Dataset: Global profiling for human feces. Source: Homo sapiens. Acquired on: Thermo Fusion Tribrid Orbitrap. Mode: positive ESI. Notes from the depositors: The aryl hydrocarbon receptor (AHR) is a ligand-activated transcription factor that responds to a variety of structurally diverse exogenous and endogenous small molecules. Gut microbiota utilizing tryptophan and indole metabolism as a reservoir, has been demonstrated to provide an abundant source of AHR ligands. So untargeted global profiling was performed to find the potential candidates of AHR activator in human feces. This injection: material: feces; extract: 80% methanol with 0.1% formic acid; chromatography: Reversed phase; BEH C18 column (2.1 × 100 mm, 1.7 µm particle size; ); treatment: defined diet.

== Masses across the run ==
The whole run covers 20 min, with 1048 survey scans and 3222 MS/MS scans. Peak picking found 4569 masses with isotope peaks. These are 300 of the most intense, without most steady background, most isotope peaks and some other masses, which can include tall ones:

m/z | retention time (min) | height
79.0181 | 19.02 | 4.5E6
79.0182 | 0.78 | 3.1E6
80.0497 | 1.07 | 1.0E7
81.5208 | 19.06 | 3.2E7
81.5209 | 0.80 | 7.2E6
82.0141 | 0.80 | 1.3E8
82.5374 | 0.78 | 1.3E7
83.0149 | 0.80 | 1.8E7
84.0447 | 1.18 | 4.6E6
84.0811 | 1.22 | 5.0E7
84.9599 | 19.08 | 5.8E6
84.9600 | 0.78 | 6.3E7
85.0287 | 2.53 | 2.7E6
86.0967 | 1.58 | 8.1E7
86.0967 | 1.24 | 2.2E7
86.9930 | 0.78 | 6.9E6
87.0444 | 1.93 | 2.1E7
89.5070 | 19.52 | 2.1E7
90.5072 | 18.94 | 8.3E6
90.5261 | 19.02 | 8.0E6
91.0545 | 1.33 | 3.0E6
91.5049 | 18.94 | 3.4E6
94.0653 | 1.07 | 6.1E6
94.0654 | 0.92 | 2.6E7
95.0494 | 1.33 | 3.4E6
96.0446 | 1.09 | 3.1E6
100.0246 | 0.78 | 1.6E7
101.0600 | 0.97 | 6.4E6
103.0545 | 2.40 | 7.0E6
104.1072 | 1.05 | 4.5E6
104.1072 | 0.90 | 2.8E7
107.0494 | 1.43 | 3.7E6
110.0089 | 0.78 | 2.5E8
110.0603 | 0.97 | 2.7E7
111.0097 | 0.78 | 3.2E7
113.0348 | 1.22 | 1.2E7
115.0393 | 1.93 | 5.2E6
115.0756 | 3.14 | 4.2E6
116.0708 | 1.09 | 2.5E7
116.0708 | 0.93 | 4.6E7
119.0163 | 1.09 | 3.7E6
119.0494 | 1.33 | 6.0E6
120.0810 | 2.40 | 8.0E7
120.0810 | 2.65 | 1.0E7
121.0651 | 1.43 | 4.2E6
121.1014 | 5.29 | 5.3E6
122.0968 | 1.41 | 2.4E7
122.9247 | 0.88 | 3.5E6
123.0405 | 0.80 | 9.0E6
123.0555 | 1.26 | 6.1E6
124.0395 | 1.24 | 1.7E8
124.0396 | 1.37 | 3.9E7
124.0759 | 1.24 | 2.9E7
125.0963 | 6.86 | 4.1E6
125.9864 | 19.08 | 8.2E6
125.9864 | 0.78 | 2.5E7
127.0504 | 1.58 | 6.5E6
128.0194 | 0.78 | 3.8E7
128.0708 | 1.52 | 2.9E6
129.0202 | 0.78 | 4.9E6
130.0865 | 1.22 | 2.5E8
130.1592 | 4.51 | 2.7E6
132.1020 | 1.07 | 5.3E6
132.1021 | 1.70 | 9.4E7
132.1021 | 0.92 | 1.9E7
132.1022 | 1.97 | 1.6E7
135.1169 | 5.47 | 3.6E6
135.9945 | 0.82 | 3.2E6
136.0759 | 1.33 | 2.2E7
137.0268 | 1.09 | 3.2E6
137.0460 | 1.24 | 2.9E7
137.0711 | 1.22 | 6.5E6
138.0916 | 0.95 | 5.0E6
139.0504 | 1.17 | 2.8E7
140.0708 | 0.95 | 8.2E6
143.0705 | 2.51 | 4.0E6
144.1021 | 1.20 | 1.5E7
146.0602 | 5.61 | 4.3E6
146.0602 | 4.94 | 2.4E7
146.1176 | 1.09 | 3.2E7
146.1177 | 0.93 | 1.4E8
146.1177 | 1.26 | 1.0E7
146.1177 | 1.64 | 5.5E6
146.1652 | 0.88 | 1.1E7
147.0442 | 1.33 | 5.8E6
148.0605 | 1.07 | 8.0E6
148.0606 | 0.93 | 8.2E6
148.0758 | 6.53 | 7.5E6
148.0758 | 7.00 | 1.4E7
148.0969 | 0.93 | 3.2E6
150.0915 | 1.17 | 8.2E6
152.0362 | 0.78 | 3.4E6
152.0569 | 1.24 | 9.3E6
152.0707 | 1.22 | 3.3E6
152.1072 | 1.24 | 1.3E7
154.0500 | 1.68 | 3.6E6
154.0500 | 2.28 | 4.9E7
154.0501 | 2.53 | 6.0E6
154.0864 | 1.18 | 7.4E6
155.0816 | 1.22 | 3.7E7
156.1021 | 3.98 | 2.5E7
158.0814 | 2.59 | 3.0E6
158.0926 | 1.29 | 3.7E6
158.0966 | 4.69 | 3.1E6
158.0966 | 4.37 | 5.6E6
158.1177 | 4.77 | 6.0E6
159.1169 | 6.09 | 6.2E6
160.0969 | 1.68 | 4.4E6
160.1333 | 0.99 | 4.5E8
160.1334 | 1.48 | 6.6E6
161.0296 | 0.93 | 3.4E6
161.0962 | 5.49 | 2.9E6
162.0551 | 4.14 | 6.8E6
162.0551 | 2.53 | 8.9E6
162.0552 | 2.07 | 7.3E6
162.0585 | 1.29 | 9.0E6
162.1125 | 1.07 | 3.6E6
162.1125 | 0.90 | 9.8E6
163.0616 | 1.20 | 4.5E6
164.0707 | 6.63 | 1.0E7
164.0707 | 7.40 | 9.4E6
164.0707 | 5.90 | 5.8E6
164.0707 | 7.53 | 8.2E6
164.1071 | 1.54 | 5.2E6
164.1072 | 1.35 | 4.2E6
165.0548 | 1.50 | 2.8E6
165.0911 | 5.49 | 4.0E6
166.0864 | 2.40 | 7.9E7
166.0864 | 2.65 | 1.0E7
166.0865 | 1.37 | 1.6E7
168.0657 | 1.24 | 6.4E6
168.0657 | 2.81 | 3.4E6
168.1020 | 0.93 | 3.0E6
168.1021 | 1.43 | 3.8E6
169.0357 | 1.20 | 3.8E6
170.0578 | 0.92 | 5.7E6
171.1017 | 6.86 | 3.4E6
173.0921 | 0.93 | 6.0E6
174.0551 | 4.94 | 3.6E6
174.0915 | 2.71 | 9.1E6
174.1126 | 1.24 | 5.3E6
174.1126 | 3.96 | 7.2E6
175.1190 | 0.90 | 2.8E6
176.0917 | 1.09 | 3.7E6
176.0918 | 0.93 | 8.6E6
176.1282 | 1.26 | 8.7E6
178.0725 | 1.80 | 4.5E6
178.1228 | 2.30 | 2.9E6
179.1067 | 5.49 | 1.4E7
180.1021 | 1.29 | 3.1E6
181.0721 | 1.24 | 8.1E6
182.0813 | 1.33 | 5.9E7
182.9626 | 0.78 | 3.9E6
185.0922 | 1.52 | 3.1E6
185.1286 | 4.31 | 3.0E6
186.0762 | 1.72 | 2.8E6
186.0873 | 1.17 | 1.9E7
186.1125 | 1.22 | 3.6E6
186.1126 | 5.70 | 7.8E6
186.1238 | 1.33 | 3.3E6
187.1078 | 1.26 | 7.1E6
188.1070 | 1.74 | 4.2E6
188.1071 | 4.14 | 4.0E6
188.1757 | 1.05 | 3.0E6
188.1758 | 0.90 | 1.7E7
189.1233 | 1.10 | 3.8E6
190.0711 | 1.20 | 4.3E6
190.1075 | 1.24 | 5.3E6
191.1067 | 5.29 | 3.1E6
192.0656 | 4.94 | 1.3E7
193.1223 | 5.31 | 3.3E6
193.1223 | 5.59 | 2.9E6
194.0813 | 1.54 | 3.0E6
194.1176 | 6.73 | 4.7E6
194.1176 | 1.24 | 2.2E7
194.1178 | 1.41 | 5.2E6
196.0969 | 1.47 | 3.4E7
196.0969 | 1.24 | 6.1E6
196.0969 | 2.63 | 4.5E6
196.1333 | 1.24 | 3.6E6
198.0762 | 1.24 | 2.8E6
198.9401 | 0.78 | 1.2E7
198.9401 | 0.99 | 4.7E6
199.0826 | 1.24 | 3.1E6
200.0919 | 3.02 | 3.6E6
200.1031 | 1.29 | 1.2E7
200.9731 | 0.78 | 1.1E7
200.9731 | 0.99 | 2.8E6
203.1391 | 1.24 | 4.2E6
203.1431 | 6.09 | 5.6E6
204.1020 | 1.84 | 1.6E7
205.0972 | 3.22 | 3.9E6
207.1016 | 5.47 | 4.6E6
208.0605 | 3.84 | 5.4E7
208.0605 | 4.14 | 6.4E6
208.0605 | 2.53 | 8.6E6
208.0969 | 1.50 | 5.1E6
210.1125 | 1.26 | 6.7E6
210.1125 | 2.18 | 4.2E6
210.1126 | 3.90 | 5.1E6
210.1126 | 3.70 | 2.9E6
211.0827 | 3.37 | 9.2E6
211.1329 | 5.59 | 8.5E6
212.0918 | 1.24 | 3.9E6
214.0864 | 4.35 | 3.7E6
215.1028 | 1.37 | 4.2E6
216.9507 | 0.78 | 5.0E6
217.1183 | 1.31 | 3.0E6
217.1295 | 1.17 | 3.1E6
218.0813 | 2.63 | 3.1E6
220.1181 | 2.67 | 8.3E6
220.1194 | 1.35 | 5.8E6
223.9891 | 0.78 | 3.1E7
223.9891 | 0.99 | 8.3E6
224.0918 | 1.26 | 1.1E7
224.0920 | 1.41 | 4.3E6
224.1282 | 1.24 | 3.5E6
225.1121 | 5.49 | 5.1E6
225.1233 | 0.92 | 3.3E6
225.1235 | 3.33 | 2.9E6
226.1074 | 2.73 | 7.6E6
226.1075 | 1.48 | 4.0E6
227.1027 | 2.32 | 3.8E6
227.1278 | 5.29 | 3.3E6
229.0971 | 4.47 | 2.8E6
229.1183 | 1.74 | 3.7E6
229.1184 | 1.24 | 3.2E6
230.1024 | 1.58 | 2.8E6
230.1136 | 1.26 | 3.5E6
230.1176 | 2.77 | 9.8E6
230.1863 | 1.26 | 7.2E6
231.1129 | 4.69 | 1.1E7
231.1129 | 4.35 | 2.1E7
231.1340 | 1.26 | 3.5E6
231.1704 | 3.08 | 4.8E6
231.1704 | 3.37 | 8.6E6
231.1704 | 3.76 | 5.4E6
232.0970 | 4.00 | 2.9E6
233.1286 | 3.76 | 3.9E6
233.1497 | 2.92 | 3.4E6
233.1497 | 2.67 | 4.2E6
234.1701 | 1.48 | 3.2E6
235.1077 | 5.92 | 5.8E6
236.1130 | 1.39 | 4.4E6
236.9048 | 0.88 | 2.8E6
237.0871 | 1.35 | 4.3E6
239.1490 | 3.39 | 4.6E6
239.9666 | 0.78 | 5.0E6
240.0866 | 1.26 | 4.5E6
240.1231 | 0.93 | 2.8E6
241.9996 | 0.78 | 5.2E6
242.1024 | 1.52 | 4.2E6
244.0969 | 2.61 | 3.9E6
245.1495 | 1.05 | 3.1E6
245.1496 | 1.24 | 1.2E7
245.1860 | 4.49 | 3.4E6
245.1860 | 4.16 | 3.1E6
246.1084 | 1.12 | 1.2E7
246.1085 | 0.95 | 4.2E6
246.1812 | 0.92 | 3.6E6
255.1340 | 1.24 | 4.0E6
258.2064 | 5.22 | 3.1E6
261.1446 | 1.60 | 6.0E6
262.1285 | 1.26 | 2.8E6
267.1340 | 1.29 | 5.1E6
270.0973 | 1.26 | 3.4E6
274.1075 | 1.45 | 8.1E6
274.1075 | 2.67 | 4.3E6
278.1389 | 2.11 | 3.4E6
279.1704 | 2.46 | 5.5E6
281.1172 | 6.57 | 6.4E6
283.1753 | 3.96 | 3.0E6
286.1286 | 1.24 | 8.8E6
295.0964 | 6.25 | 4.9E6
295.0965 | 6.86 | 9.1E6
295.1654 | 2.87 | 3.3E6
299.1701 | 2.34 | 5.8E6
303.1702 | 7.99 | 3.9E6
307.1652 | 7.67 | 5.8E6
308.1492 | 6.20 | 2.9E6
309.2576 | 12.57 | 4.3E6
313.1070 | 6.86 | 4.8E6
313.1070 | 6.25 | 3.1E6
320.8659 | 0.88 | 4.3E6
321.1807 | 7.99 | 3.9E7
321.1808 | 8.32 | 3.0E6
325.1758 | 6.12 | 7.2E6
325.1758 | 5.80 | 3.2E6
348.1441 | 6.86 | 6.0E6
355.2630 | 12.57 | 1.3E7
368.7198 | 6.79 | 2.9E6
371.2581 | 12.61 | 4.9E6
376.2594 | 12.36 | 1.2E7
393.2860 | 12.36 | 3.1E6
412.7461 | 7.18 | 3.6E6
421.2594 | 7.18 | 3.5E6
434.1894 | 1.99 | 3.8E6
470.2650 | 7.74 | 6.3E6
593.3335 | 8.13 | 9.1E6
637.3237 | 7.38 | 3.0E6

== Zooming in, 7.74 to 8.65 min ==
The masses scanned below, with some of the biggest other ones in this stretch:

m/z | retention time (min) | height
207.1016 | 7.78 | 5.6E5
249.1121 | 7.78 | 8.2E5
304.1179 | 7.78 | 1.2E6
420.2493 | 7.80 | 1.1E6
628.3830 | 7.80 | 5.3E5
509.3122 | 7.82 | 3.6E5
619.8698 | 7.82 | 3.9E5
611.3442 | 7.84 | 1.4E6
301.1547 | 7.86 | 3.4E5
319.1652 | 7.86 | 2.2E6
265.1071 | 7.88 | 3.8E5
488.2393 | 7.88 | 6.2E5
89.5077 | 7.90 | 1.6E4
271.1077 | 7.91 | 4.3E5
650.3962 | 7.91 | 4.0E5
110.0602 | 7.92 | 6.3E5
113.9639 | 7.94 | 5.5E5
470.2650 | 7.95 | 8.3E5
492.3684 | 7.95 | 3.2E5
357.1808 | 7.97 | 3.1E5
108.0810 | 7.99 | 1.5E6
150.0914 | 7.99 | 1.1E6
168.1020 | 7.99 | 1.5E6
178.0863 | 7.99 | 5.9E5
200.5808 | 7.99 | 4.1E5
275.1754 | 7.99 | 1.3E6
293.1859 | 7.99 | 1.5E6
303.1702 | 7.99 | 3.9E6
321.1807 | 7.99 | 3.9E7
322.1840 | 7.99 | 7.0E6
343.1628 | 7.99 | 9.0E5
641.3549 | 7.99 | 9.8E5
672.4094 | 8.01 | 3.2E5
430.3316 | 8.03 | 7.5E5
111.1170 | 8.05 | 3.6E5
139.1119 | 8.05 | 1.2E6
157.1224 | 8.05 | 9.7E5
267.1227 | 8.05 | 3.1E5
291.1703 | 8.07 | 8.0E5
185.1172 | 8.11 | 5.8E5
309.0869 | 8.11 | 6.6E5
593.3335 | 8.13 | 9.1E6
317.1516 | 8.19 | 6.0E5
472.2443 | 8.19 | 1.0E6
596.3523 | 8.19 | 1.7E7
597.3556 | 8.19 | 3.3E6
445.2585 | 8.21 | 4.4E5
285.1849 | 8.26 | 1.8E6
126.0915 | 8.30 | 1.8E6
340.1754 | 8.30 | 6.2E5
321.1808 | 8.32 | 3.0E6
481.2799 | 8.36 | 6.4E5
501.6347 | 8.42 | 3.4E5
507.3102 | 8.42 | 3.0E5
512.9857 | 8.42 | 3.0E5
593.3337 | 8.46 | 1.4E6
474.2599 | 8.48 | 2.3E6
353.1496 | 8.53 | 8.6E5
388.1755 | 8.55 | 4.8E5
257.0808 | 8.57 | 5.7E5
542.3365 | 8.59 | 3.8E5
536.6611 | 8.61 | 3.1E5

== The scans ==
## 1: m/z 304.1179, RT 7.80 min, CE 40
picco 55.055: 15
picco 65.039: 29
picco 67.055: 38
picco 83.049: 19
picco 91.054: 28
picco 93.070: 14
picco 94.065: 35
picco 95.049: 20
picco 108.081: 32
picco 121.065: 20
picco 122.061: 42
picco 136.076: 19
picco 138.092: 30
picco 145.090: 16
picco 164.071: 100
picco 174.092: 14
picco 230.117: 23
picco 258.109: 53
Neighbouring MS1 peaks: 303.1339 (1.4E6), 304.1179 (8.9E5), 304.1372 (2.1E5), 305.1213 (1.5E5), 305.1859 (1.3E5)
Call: Best ion formula, uncertain: C16H18NO5+.
Peaks:
- 55.055 C4H7+
- 65.039 C5H5+
- 67.055 C5H7+
- 83.049 C5H7O+
- 91.054 C7H7+
- 93.070 C7H9+
- 94.065 C6H8N+
- 95.049 C6H7O+
- 108.081 C7H10N+ loss of C9H8O5
- 121.065 C8H9O+ loss of C8H9NO4
- 122.061 C7H8NO+ loss of C9H10O4
- 136.076 C8H10NO+ loss of C8H8O4
- 138.092 C8H12NO+ loss of C8H6O4
- 145.090 C10H11N+•
- 164.071 C9H10NO2+ loss of C7H8O3
- 174.092 C11H12NO+ loss of C5H6O4
- 230.117 C14H16NO2+ loss of C2H2O3

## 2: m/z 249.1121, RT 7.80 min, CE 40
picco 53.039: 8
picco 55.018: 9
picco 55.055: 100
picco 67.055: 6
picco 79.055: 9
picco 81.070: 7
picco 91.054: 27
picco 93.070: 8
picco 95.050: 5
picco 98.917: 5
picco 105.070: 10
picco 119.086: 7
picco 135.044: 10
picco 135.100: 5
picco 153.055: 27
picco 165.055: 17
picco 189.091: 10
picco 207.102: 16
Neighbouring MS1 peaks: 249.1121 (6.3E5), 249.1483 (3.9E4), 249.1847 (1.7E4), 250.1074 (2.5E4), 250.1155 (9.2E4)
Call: Best ion formula, uncertain: C14H17O4+.
Peaks:
- 53.039 C4H5+ loss of C10H12O4
- 55.018 C3H3O+ loss of C11H14O3
- 55.055 C4H7+ loss of C10H10O4
- 67.055 C5H7+ loss of C9H10O4
- 79.055 C6H7+ loss of C8H10O4
- 81.070 C6H9+ loss of C8H8O4
- 91.054 C7H7+ loss of C7H10O4
- 93.070 C7H9+ loss of C7H8O4
- 95.050 C6H7O+ loss of C8H10O3
- 105.070 C8H9+ loss of C6H8O4
- 119.086 C9H11+ loss of C5H6O4
- 135.044 C8H7O2+ loss of C6H10O2
- 153.055 C8H9O3+ loss of C6H8O
- 165.055 C9H9O3+ loss of C5H8O
- 189.091 C12H13O2+ loss of C2H4O2
- 207.102 C12H15O3+ loss of C2H2O

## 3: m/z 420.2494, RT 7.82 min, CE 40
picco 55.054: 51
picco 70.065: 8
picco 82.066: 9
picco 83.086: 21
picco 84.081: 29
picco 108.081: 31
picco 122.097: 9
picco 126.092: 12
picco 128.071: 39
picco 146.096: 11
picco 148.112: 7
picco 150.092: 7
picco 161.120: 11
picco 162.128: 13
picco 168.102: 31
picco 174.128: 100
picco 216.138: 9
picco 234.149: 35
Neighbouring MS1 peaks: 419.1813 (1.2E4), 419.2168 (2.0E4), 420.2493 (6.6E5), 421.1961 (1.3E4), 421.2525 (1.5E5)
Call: Candidate ion formulas, none certain: C22H34N3O5+, score 0.31. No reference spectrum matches.

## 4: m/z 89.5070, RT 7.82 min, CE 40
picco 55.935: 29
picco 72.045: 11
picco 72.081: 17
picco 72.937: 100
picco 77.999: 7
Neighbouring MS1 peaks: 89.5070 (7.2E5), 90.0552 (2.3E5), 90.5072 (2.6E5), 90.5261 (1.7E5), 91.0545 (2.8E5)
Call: No formula scored well. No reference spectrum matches.

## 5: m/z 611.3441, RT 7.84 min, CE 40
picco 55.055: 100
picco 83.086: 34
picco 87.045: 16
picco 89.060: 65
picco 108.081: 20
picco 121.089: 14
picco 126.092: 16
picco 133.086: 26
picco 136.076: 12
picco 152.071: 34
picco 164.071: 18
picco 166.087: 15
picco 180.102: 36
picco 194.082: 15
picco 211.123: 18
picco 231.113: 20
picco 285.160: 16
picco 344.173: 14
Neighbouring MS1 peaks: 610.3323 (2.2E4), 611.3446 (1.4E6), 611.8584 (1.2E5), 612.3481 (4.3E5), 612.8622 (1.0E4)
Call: No formula scored well. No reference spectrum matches.

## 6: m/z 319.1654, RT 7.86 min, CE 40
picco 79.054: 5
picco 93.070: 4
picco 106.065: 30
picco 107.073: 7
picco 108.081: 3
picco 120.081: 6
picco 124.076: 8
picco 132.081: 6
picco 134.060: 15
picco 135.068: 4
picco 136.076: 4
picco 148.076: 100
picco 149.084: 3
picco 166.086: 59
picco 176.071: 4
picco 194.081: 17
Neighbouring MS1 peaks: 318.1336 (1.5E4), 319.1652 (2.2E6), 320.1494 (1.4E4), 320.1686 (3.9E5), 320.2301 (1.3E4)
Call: Ion C17H23N2O4+, likely [M+H]+ of C17H22N2O4; structure open.
Peaks:
- 79.054 C6H7+
- 93.070 C7H9+
- 106.065 C7H8N+
- 120.081 C8H10N+ loss of C9H13NO4
- 124.076 C7H10NO+ loss of C10H13NO3
- 132.081 C9H10N+ loss of C8H13NO4
- 134.060 C8H8NO+ loss of C9H15NO3
- 136.076 C8H10NO+ loss of C9H13NO3
- 148.076 C9H10NO+ loss of C8H13NO3
- 166.086 C9H12NO2+ loss of C8H11NO2
- 194.081 C10H12NO3+ loss of C7H11NO

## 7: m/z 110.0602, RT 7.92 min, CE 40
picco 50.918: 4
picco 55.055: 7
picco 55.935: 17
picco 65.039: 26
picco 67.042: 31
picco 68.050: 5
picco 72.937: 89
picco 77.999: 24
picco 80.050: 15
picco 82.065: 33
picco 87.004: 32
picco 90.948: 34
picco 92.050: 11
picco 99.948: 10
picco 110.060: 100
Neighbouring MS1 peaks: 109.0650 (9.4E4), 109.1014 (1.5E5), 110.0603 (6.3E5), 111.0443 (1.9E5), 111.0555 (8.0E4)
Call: Best ion formula, uncertain: C6H8NO+.

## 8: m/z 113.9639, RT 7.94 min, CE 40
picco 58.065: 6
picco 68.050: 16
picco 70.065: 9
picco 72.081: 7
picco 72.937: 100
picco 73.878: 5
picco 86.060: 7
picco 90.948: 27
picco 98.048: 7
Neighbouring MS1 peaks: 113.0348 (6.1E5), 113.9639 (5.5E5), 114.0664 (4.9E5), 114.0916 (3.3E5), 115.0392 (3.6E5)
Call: No formula scored well. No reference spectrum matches. The spectrum may be mixed.

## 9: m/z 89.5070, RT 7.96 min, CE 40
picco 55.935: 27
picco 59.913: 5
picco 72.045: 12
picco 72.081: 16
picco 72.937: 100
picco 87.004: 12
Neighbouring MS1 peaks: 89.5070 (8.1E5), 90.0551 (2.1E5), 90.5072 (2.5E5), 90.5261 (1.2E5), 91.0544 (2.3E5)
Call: No formula scored well. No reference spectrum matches.

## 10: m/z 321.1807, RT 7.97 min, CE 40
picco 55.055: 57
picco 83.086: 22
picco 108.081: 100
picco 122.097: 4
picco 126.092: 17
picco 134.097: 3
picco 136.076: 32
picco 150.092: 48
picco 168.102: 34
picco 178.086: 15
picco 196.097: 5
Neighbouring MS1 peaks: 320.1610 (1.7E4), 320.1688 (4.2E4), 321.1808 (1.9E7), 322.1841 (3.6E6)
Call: Ion C17H25N2O4+, likely [M+H]+ of C17H24N2O4; structure open.
Peaks:
- 55.055 C4H7+
- 83.086 C6H11+
- 108.081 C7H10N+
- 126.092 C7H12NO+ loss of C10H13NO3
- 136.076 C8H10NO+ loss of C9H15NO3
- 150.092 C9H12NO+ loss of C8H13NO3
- 168.102 C9H14NO2+ loss of C8H11NO2
- 178.086 C10H12NO2+ loss of C7H13NO2
- 196.097 C10H14NO3+ loss of C7H11NO

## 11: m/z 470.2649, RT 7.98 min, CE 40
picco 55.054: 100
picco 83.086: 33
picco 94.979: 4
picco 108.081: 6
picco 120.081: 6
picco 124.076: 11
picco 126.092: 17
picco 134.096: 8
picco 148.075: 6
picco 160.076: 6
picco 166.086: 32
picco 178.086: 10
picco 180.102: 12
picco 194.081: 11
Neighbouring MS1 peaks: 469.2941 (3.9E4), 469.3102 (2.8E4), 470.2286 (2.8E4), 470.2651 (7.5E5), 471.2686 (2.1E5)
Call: Candidate ion formulas, none certain: C26H36N3O5+, score 0.10. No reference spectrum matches.

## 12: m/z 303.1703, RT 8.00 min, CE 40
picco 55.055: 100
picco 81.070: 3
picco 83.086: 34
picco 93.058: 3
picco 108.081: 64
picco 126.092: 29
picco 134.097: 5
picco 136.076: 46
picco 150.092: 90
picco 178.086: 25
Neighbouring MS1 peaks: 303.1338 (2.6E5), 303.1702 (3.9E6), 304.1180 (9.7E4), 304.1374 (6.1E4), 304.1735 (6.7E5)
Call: Comes out with scan 10, and together they fit one molecule, C17H24N2O4, as [M+H]+ there and [M+H-H2O]+ here. So this ion is probably C17H23N2O3+.
Peaks:
- 55.055 C4H7+
- 83.086 C6H11+
- 108.081 C7H10N+ loss of C10H13NO3
- 126.092 C7H12NO+ loss of C10H11NO2
- 134.097 C9H12N+ loss of C8H11NO3
- 136.076 C8H10NO+ loss of C9H13NO2
- 150.092 C9H12NO+ loss of C8H11NO2
- 178.086 C10H12NO2+ loss of C7H11NO

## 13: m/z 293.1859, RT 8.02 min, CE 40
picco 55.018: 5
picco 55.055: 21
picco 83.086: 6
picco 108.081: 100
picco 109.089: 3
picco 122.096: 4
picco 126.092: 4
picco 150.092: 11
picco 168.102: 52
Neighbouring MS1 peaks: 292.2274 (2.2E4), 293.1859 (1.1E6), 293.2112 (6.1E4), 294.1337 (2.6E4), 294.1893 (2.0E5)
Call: Candidate ion formulas, none certain: C16H25N2O3+, score 0.83. If right, neutral C16H24N2O3, [M+H]+. Assuming C16H25N2O3+: fragments: 168.102 C9H14NO2+, 150.092 C9H12NO+, 108.081 C7H10N+, 83.086 C6H11+, 55.055 C4H7+, 55.018 C3H3O+. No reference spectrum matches.

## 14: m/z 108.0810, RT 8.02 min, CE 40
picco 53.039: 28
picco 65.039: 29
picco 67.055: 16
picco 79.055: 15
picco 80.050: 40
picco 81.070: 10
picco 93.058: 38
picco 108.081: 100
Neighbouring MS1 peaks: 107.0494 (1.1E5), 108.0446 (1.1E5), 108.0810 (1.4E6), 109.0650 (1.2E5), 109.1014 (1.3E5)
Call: Elutes with scan 10, whose fragments include this mass, so it may be a piece formed before the scan. Without that clue: Composition C7H10N+; not identified further. Class: Pyridines and derivatives.
Peaks:
- 53.039 C4H5+ loss of C3H5N
- 65.039 C5H5+ loss of C2H5N
- 67.055 C5H7+ loss of C2H3N
- 79.055 C6H7+ loss of CH3N
- 80.050 C5H6N+ loss of C2H4
- 81.070 C6H9+ loss of HCN
- 93.058 C6H7N+•
- 108.081 C7H10N+ (precursor)

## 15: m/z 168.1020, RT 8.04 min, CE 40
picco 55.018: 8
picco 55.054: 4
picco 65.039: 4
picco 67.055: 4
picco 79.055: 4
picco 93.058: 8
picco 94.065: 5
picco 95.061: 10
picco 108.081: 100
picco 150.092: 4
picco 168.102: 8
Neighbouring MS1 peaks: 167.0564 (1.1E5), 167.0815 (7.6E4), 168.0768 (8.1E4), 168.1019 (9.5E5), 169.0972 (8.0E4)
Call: Elutes with scan 10, whose fragments include this mass, so it may be a piece formed before the scan. Going by this scan only: Composition C9H14NO2+; not identified further.
Peaks:
- 55.018 C3H3O+ loss of C6H11NO
- 67.055 C5H7+ loss of C4H7NO2
- 94.065 C6H8N+ loss of C3H6O2
- 108.081 C7H10N+ loss of C2H4O2
- 150.092 C9H12NO+ loss of H2O
- 168.102 C9H14NO2+ (precursor)

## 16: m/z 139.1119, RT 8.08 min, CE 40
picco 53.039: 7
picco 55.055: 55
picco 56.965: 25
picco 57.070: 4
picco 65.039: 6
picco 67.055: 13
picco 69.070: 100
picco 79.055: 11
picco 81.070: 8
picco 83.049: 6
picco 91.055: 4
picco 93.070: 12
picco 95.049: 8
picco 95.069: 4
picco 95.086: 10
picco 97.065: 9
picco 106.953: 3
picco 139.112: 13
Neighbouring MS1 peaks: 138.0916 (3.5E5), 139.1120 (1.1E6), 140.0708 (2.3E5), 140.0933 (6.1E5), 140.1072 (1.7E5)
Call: Composition C9H15O+; not identified further.
Peaks:
- 53.039 C4H5+ loss of C5H10O
- 55.055 C4H7+ loss of C5H8O
- 65.039 C5H5+ loss of C4H10O
- 67.055 C5H7+ loss of C4H8O
- 69.070 C5H9+ loss of C4H6O
- 79.055 C6H7+ loss of C3H8O
- 81.070 C6H9+ loss of C3H6O
- 83.049 C5H7O+ loss of C4H8
- 91.055 C7H7+
- 93.070 C7H9+ loss of C2H6O
- 95.049 C6H7O+ loss of C3H8
- 95.086 C7H11+ loss of C2H4O
- 97.065 C6H9O+ loss of C3H6
- 139.112 C9H15O+ (precursor)

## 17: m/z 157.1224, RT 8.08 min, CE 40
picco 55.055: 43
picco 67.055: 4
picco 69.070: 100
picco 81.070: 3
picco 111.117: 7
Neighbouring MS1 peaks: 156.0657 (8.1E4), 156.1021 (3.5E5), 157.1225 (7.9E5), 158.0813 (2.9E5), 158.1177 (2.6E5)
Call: Ion C9H17O2+, likely [M+H]+ of C9H16O2; structure open. Class: Lactones.
Structure candidates for C9H16O2 [M+H]+, most likely first:
- Delta-nonalactone, CCCCC1CCCC(=O)O1, p=5%
- 5-butan-2-yl-3-methyloxolan-2-one, CCC(C)C1CC(C)C(=O)O1, p=4%
- 3-methyl-6-propyloxan-2-one, CCCC1CCC(C)C(=O)O1, p=4%
- 7-ethyl-3-methyloxepan-2-one, CCC1CCCC(C)C(=O)O1, p=4%
- something else, p=83%
Peaks:
- 55.055 C4H7+ loss of C5H10O2
- 69.070 C5H9+ loss of C4H8O2
- 111.117 C8H15+ loss of CH2O2

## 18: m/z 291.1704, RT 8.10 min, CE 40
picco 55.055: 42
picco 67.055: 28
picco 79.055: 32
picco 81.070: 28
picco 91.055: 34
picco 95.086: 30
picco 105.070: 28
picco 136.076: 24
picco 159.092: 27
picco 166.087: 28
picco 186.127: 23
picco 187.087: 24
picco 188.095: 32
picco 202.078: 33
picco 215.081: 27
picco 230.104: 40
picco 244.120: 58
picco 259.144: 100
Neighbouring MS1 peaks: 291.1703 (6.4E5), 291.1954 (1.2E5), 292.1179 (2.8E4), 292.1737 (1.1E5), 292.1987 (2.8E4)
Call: Mass differences fit CH4O to 259.144. No formula scored well. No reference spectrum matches.

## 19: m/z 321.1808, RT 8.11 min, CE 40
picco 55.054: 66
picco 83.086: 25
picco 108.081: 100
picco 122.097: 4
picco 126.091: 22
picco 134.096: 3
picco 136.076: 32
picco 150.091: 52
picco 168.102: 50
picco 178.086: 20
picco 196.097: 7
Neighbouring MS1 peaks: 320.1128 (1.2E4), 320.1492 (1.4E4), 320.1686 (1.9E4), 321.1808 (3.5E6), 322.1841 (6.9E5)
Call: Ion C17H25N2O4+, likely [M+H]+ of C17H24N2O4; structure open.
Peaks:
- 55.054 C4H7+
- 83.086 C6H11+
- 108.081 C7H10N+
- 126.091 C7H12NO+ loss of C10H13NO3
- 136.076 C8H10NO+ loss of C9H15NO3
- 150.091 C9H12NO+ loss of C8H13NO3
- 168.102 C9H14NO2+ loss of C8H11NO2
- 178.086 C10H12NO2+ loss of C7H13NO2
- 196.097 C10H14NO3+ loss of C7H11NO

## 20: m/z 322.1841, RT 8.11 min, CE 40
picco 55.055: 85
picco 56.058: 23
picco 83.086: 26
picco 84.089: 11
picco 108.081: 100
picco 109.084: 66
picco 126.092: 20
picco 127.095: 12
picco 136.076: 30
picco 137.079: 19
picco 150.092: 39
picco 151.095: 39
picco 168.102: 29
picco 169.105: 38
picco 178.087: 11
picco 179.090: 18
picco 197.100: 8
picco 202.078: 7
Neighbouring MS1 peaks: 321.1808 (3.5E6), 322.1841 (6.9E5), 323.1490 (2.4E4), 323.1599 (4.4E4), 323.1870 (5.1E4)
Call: Ion C17H25N2O4+, likely [M+H]+ of C17H24N2O4; structure open. The selected precursor is its M+1 isotope peak.

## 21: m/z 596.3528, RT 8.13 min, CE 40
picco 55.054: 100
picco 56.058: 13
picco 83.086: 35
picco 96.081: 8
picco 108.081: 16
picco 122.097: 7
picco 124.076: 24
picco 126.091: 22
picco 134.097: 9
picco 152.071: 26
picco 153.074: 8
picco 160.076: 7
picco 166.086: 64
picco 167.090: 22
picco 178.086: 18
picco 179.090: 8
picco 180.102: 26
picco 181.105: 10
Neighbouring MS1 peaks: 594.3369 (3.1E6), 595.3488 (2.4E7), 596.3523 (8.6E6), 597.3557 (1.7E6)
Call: No formula scored well. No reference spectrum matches.

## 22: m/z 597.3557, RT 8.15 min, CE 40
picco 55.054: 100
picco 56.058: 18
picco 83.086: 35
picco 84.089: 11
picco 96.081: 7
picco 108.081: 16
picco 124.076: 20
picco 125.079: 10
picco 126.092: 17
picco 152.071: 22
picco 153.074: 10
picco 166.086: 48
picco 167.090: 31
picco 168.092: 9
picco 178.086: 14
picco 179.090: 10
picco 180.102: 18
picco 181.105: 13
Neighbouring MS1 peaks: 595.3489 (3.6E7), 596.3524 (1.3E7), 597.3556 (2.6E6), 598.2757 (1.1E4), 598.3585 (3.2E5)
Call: No formula scored well. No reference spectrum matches.

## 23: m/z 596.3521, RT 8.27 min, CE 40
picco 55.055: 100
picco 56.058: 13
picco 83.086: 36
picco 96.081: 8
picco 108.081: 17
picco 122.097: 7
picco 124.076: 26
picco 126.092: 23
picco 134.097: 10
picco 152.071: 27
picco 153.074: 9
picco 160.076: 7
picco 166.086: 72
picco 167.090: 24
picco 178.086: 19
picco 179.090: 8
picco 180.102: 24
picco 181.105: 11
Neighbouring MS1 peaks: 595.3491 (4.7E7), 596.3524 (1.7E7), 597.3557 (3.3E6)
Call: No formula scored well. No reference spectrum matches.

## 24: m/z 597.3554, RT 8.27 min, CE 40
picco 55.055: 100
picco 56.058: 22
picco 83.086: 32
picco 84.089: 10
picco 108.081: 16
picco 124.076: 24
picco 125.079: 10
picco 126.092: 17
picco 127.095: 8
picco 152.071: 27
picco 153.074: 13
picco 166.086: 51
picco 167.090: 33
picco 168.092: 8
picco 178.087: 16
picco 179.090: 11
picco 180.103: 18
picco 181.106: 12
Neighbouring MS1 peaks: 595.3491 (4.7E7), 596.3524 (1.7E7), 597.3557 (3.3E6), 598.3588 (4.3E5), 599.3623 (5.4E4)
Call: Candidate ion formulas, none certain: C26H53N4O9S+, score 0.23. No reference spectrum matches.

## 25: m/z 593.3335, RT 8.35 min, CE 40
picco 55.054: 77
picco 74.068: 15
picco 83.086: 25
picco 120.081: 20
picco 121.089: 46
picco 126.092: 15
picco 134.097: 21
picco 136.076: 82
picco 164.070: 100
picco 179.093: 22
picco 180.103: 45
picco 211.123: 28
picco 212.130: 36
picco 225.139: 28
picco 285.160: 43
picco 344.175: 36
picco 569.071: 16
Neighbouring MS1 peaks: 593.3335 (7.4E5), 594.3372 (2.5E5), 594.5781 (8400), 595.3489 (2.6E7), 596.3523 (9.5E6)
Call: No formula scored well. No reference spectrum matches.

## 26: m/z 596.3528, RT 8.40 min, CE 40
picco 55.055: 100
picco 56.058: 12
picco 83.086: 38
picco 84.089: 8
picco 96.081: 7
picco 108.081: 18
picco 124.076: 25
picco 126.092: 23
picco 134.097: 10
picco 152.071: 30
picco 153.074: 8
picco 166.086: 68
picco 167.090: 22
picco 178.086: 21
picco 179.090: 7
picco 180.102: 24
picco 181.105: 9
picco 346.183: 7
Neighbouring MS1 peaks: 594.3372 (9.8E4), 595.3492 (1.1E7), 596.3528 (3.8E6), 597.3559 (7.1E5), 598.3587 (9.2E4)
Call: No formula scored well. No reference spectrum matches.

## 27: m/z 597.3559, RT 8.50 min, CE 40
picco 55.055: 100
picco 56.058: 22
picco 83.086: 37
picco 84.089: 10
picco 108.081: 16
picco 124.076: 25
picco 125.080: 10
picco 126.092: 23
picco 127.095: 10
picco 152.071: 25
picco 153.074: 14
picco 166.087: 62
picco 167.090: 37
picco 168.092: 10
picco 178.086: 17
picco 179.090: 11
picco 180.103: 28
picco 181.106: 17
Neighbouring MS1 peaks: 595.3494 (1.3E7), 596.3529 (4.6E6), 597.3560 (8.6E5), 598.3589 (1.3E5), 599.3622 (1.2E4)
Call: No formula scored well. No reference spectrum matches.

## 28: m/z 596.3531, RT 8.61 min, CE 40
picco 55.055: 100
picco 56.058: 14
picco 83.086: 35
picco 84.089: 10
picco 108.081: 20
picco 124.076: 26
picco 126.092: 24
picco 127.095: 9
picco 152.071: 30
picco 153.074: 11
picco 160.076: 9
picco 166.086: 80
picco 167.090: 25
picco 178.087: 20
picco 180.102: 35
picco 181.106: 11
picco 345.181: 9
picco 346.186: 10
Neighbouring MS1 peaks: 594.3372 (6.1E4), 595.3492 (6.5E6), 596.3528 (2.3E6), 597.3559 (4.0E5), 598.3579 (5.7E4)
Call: No formula scored well. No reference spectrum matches.

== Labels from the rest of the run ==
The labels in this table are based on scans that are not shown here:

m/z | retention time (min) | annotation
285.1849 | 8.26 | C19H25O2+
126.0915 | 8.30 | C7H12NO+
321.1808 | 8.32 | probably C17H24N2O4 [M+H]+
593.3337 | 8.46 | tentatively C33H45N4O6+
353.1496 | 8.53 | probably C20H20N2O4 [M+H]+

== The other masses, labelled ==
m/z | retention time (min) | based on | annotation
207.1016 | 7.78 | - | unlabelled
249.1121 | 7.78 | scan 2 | tentatively C14H17O4+
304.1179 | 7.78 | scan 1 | tentatively C16H18NO5+
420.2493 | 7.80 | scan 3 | unlabelled
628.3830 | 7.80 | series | likely an ethoxylated polymer, in a series with steps of C2H4O
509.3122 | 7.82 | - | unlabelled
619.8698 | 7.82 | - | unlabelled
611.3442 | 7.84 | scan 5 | unlabelled
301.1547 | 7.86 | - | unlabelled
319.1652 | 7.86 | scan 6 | probably C17H22N2O4 [M+H]+
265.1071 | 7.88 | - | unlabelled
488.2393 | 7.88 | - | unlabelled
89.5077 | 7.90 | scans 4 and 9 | unlabelled
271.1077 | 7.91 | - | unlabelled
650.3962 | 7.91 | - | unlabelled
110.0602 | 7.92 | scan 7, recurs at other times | tentatively C6H8NO+ (perhaps background, or a peak's tail)
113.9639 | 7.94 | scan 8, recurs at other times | unlabelled (perhaps background, or a peak's tail)
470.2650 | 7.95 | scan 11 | unlabelled
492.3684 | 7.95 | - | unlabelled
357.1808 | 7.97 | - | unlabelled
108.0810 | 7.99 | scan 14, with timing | C7H10N+, probably an in-source fragment of the molecule that gives 321.1807 (C17H24N2O4)
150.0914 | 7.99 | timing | probably an in-source fragment of the molecule that gives 321.1807 (C17H24N2O4)
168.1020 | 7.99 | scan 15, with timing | C9H14NO2+, probably an in-source fragment of the molecule that gives 321.1807 (C17H24N2O4)
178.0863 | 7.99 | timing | probably an in-source fragment of the molecule that gives 321.1807 (C17H24N2O4)
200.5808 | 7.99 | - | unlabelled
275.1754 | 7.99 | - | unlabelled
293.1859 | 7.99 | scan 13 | unlabelled
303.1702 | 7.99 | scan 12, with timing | probably [M+H-H2O]+ of the molecule that gives 321.1807 (C17H24N2O4)
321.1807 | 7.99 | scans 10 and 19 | probably C17H24N2O4 [M+H]+
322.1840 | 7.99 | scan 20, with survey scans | probably an isotope peak of 321.1807
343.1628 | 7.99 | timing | probably [M+Na]+ of the molecule that gives 321.1807 (C17H24N2O4)
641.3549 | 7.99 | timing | probably [2M+H]+ of the molecule that gives 321.1807 (C17H24N2O4)
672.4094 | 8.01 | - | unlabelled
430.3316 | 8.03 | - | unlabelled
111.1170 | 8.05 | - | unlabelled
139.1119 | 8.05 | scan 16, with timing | probably [M+H-H2O]+ of the molecule that gives 157.1224 (C9H16O2)
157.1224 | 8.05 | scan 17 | probably C9H16O2 [M+H]+
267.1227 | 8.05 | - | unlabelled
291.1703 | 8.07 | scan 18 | unlabelled
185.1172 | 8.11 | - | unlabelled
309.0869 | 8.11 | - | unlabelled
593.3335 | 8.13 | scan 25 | unlabelled
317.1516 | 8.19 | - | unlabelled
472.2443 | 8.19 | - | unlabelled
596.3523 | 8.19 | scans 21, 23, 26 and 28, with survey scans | probably an isotope peak of 595.3489
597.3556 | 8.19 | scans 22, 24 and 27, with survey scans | probably an isotope peak of 595.3489
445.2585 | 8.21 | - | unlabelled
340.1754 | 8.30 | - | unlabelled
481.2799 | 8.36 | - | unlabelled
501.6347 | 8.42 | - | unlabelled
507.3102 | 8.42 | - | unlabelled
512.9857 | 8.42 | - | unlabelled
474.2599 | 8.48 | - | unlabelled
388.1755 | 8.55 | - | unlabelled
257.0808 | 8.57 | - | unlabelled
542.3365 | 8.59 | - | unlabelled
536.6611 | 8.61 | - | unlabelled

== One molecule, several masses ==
- At 7.99 min, 8 masses probably come from one molecule, C17H24N2O4: 321.1807 [M+H]+, 343.1628 [M+Na]+, 303.1702 [M+H-H2O]+, 641.3549 [2M+H]+, 108.0810 fragment, 150.0914 fragment, 168.1020 fragment and 178.0863 fragment.
- At 8.05 min, 2 masses probably come from one molecule, C9H16O2: 157.1224 [M+H]+ and 139.1119 [M+H-H2O]+.